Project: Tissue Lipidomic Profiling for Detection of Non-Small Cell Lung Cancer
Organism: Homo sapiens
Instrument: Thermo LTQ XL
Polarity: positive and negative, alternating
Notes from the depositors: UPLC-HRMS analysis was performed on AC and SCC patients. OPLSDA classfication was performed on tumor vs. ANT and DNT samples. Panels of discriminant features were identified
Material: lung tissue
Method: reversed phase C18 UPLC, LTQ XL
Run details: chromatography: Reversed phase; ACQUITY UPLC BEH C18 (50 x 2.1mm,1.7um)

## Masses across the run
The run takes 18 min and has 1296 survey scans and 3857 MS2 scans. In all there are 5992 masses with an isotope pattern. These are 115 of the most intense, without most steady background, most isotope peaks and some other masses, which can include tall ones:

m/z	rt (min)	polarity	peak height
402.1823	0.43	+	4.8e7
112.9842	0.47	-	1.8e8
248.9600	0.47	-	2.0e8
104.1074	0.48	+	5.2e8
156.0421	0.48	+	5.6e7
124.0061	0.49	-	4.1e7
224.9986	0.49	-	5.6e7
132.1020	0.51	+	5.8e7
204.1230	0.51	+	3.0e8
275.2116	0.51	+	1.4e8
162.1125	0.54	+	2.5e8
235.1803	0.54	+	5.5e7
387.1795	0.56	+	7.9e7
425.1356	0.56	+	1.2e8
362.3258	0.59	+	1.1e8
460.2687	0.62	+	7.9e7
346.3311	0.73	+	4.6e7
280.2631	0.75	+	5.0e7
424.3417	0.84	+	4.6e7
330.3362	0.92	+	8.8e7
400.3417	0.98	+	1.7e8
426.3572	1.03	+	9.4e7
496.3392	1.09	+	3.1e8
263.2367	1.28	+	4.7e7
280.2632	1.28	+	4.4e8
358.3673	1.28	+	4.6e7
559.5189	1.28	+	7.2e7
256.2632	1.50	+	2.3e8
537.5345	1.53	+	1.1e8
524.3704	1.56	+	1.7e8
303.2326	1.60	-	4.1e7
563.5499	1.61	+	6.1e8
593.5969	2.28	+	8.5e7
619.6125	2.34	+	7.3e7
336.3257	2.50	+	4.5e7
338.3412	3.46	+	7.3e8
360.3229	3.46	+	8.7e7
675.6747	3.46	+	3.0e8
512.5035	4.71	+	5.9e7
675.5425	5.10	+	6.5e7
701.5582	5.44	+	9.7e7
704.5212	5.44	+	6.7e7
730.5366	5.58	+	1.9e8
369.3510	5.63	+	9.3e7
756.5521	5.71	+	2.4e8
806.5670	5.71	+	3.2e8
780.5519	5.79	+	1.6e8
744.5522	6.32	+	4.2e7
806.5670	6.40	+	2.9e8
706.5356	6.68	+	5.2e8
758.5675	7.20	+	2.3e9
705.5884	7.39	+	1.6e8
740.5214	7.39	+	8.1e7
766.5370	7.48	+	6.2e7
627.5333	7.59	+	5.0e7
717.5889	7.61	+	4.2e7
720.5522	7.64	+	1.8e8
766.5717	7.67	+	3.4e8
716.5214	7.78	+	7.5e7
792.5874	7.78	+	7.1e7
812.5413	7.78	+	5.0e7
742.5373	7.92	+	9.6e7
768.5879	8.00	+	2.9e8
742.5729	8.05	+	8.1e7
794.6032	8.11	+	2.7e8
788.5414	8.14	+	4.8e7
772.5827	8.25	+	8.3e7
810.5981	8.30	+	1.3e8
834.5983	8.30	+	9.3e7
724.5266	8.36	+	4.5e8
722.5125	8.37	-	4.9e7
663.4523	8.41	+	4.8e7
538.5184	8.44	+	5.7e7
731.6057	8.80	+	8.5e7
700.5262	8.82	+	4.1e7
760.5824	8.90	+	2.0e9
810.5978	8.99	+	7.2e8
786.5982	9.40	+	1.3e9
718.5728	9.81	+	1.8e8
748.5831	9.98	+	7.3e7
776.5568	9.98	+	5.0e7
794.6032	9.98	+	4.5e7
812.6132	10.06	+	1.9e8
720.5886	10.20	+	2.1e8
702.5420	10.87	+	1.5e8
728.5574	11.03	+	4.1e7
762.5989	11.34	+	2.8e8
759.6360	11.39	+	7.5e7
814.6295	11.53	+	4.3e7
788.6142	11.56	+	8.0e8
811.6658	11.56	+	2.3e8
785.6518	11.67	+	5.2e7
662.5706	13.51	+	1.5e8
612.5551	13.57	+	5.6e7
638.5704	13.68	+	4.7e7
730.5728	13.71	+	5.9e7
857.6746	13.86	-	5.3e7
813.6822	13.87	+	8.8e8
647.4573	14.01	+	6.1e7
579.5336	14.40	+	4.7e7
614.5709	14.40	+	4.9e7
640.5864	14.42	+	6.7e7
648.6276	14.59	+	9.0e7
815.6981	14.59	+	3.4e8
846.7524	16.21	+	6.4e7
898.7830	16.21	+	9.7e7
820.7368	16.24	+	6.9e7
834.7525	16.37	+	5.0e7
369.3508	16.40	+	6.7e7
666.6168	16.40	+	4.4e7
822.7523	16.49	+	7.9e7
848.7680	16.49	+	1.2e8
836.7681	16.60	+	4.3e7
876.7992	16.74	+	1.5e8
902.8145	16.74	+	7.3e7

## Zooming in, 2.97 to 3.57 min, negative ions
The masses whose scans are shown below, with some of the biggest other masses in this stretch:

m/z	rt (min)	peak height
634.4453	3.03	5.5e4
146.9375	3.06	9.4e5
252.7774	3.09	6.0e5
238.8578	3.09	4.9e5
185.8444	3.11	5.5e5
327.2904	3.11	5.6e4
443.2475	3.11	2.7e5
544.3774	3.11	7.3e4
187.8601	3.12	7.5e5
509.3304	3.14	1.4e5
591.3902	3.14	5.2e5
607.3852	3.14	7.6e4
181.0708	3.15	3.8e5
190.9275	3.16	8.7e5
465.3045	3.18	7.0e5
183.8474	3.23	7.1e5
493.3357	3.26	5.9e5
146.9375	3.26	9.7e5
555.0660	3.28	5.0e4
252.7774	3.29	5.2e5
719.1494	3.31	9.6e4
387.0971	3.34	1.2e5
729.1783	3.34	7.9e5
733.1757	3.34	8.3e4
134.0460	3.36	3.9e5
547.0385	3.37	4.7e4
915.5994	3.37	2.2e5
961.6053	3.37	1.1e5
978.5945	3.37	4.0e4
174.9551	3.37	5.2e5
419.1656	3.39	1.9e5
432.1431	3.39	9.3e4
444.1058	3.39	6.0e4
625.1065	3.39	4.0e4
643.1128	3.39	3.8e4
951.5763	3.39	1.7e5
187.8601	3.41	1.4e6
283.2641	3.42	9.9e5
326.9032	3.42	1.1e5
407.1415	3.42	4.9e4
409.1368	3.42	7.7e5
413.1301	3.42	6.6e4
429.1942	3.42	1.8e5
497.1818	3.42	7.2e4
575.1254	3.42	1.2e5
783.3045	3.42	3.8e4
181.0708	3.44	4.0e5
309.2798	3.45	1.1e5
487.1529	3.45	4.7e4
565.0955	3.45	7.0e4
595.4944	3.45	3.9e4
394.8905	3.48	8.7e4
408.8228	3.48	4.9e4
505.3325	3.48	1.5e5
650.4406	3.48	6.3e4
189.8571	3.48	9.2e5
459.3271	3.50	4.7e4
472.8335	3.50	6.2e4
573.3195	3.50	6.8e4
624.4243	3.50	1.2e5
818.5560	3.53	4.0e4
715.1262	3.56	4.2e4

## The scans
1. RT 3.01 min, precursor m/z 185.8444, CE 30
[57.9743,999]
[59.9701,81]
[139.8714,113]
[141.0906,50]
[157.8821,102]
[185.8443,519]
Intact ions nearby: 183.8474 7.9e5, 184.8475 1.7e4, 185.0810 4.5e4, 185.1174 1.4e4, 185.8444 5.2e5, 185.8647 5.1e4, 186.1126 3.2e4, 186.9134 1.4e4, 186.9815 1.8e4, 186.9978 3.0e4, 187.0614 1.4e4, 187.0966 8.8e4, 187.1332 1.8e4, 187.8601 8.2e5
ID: Likely inorganic or metal-containing ion.

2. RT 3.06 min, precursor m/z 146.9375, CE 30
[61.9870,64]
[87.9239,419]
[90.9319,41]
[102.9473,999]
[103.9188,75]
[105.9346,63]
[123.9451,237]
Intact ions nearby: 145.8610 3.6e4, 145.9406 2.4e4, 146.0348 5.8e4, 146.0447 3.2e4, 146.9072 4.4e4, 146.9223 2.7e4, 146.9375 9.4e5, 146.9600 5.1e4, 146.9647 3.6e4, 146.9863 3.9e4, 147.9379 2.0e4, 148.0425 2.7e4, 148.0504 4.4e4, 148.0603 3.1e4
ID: Likely inorganic or metal-containing ion.

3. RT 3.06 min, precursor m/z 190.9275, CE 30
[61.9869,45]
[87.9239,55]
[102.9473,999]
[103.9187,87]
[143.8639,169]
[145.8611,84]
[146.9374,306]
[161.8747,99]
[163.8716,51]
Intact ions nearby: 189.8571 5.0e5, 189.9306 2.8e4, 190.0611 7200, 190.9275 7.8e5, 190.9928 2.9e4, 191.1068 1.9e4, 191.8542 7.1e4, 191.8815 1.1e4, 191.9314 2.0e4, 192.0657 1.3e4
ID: Likely inorganic or metal-containing ion.

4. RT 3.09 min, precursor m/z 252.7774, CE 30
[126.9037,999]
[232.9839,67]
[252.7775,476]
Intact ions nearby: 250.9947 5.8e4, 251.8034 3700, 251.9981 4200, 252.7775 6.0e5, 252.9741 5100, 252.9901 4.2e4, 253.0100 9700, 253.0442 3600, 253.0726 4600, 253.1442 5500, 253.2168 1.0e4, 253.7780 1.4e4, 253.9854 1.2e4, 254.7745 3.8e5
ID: Likely inorganic or metal-containing ion.

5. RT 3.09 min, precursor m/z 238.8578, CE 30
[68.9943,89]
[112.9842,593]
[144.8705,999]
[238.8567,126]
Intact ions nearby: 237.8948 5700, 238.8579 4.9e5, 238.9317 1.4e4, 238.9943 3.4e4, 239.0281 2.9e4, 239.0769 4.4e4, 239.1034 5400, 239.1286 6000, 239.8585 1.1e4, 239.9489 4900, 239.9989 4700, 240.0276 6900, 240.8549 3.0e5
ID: Likely inorganic or metal-containing ion.

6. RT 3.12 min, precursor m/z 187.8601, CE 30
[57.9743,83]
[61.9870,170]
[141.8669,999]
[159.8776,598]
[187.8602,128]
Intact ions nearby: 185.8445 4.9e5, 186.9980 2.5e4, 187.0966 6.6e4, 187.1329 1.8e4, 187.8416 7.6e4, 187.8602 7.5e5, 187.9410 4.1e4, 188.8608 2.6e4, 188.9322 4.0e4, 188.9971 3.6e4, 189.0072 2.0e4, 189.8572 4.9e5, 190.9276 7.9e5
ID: Likely inorganic or metal-containing ion.

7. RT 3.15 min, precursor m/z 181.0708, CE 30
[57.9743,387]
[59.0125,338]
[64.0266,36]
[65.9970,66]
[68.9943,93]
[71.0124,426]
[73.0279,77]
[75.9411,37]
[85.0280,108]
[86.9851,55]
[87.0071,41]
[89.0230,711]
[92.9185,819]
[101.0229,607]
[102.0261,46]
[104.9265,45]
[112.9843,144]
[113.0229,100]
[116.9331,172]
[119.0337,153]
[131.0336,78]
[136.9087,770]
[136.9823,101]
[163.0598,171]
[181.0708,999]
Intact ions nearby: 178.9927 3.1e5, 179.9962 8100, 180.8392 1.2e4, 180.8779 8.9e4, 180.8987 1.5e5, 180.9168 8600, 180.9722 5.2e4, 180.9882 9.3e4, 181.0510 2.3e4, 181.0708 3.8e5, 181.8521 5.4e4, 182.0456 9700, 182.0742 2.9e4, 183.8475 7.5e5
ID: Composition C6H13O6-; not identified further. The spectrum may be mixed.

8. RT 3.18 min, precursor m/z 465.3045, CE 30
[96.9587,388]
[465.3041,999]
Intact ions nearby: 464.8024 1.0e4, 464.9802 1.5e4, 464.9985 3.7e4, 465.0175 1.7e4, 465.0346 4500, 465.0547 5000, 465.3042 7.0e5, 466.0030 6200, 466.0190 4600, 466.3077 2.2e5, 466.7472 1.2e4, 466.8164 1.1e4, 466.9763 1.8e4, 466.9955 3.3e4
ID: Ion C27H45O4S-, likely [M-H]- of C27H46O4S; structure open.

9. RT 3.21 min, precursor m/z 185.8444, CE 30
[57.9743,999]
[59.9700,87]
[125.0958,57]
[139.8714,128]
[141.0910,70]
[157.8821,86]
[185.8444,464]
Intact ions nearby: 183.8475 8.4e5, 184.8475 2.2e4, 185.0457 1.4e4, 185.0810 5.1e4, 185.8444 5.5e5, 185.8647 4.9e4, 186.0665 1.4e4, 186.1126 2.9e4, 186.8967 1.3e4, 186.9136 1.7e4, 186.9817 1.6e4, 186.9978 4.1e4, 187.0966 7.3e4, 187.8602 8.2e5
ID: Likely inorganic or metal-containing ion.

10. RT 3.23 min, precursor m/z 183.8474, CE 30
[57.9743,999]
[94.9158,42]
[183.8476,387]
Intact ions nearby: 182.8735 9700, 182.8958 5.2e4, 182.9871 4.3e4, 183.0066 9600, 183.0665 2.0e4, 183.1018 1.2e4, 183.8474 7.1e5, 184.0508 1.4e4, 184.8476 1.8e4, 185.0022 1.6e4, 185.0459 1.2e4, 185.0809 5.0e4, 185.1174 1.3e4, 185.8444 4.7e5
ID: Likely inorganic or metal-containing ion.

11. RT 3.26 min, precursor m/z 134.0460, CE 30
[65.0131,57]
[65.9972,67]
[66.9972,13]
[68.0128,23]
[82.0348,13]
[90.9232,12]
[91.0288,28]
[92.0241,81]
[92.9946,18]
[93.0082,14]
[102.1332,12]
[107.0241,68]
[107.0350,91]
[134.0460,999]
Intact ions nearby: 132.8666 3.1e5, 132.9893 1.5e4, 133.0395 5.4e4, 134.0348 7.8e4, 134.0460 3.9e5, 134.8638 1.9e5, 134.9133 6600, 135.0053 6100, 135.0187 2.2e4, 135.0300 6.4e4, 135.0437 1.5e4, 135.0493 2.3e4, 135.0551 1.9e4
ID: Precursor loses HCN to 107.0350. Low-mass fragments fit 107.0350 C3H7O4-. Formula: undetermined. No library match.

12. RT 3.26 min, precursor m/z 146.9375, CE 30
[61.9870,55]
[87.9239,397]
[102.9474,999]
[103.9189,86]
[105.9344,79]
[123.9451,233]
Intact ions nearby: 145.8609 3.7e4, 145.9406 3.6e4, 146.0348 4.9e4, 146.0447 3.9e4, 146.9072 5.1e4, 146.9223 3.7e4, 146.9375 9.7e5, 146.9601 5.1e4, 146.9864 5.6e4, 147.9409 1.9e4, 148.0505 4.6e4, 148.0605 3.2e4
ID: Likely inorganic or metal-containing ion.

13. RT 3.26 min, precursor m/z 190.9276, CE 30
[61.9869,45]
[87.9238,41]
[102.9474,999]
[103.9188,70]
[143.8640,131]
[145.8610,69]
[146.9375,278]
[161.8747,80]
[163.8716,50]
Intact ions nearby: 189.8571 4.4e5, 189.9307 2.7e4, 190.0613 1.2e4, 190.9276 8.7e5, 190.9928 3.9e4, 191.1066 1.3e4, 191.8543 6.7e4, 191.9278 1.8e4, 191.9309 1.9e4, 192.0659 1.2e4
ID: Likely inorganic or metal-containing ion.

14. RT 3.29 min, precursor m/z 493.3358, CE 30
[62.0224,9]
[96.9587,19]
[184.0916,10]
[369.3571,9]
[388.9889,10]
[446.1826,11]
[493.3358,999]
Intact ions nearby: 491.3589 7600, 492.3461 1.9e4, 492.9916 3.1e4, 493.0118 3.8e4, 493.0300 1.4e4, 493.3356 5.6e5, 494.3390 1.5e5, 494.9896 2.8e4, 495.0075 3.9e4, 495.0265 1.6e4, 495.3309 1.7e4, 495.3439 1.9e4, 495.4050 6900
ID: Ion formula probably C29H49O4S-.

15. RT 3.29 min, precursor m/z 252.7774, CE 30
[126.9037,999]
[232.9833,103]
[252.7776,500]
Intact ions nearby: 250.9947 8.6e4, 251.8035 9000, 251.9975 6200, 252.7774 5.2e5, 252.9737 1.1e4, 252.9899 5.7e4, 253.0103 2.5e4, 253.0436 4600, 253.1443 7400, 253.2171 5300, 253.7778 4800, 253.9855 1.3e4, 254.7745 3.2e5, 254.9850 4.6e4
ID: Likely inorganic or metal-containing ion.

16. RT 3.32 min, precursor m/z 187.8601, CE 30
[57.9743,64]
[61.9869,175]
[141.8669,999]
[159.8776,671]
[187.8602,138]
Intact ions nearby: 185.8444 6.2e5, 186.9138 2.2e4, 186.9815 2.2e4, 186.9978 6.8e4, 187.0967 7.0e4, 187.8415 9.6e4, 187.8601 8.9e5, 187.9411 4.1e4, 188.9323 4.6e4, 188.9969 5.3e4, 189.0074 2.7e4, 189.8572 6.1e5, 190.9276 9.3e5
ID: Likely inorganic or metal-containing ion.

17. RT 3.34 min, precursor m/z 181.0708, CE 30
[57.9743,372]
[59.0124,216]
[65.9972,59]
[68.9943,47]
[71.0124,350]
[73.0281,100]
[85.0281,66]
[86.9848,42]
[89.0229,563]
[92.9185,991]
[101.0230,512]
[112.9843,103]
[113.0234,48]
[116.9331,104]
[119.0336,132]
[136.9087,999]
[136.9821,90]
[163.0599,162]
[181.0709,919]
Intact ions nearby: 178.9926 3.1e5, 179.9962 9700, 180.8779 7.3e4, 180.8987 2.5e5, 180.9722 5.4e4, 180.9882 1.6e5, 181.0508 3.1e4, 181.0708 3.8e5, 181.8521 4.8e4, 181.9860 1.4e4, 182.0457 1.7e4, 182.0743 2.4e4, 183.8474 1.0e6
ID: Composition C6H13O6-; not identified further. The spectrum may be mixed.

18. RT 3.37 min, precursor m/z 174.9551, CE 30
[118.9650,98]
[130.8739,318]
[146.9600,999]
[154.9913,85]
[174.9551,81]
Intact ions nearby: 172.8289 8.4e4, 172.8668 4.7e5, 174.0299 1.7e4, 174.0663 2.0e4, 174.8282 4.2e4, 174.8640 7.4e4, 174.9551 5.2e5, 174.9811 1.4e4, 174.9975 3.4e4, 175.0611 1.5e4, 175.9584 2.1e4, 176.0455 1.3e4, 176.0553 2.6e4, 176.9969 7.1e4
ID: Likely inorganic or metal-containing ion.

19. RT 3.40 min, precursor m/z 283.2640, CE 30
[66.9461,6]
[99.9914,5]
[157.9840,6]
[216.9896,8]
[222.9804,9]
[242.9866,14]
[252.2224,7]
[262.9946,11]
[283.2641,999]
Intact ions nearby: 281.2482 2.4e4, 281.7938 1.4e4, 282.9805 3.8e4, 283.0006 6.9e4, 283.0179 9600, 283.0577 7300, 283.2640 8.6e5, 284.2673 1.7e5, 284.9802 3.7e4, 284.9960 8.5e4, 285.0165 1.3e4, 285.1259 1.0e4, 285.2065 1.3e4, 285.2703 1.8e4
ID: Ion formula probably C18H35O2-.

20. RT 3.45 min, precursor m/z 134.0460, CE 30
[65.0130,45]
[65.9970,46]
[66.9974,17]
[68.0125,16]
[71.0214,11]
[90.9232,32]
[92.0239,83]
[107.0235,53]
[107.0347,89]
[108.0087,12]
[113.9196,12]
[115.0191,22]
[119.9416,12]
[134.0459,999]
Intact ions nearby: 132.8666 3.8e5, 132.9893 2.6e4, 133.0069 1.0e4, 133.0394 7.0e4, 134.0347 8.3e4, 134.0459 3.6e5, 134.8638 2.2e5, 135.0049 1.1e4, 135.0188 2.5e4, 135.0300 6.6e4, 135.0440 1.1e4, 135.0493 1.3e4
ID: Precursor loses HCN to 107.0347. Low-mass fragments fit 107.0347 C3H7O4-. Formula: undetermined. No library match.

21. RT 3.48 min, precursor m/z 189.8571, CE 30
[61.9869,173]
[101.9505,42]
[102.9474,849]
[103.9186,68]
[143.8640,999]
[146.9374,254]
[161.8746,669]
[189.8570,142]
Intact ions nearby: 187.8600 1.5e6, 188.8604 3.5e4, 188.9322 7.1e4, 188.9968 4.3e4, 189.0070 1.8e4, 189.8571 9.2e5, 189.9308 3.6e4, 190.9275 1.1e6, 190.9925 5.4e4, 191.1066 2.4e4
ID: Likely inorganic or metal-containing ion.

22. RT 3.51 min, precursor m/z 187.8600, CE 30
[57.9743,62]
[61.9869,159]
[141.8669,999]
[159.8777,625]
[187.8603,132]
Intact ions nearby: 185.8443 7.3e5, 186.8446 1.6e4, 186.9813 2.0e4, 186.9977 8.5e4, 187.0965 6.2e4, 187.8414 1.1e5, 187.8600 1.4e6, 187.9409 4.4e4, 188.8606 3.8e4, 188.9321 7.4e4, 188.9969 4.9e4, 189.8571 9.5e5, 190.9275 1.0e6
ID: Likely inorganic or metal-containing ion.

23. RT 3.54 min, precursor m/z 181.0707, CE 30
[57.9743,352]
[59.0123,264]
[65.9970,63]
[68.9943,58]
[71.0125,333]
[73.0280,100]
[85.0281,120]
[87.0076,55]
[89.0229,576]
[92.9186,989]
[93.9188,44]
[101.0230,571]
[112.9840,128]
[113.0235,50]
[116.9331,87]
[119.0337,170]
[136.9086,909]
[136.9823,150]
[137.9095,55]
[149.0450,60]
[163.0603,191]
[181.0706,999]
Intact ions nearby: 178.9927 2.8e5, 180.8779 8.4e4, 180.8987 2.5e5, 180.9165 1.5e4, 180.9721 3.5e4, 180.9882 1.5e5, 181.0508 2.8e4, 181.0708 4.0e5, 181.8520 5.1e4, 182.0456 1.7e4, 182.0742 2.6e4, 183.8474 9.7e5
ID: Composition C6H13O6-; not identified further. The spectrum may be mixed.

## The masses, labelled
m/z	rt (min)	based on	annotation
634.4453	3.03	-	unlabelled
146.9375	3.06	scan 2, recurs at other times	probably an inorganic or metal-containing ion (perhaps background, or a peak's tail)
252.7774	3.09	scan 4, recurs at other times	probably an inorganic or metal-containing ion (perhaps background, or a peak's tail)
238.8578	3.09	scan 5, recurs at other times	probably an inorganic or metal-containing ion (perhaps background, or a peak's tail)
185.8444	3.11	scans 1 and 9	probably an inorganic or metal-containing ion
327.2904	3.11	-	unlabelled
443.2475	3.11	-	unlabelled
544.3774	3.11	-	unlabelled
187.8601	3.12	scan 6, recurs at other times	probably an inorganic or metal-containing ion (perhaps background, or a peak's tail)
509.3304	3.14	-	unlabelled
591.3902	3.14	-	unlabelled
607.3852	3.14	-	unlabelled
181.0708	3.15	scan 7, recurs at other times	probably C6H13O6- (the spectrum may be mixed) (perhaps background, or a peak's tail)
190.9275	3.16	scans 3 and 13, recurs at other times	probably an inorganic or metal-containing ion (perhaps background, or a peak's tail)
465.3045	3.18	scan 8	probably C27H46O4S [M-H]-
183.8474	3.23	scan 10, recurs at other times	probably an inorganic or metal-containing ion (perhaps background, or a peak's tail)
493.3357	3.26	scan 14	tentatively C29H49O4S-
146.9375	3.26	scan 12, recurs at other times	probably an inorganic or metal-containing ion (perhaps background, or a peak's tail)
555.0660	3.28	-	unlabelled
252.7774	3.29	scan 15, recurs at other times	probably an inorganic or metal-containing ion (perhaps background, or a peak's tail)
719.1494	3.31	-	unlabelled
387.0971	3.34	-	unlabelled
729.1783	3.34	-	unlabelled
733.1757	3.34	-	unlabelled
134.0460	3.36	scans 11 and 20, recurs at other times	unlabelled (perhaps background, or a peak's tail)
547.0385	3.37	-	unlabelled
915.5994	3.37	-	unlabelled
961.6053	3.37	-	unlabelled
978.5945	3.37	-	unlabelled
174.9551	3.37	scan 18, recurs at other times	probably an inorganic or metal-containing ion (perhaps background, or a peak's tail)
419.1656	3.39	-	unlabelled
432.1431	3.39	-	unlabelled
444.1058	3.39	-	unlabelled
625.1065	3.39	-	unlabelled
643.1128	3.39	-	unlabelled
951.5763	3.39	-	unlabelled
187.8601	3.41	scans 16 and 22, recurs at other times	probably an inorganic or metal-containing ion (perhaps background, or a peak's tail)
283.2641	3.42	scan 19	tentatively C18H35O2-
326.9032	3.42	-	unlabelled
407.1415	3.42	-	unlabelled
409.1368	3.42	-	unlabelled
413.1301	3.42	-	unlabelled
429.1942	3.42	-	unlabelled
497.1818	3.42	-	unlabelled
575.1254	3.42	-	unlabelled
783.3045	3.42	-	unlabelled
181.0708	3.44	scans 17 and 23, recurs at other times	probably C6H13O6- (the spectrum may be mixed) (perhaps background, or a peak's tail)
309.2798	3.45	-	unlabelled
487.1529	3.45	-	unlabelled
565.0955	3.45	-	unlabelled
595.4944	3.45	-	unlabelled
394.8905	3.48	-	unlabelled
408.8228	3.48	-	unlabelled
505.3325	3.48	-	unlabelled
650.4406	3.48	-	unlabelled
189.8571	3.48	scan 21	probably an inorganic or metal-containing ion
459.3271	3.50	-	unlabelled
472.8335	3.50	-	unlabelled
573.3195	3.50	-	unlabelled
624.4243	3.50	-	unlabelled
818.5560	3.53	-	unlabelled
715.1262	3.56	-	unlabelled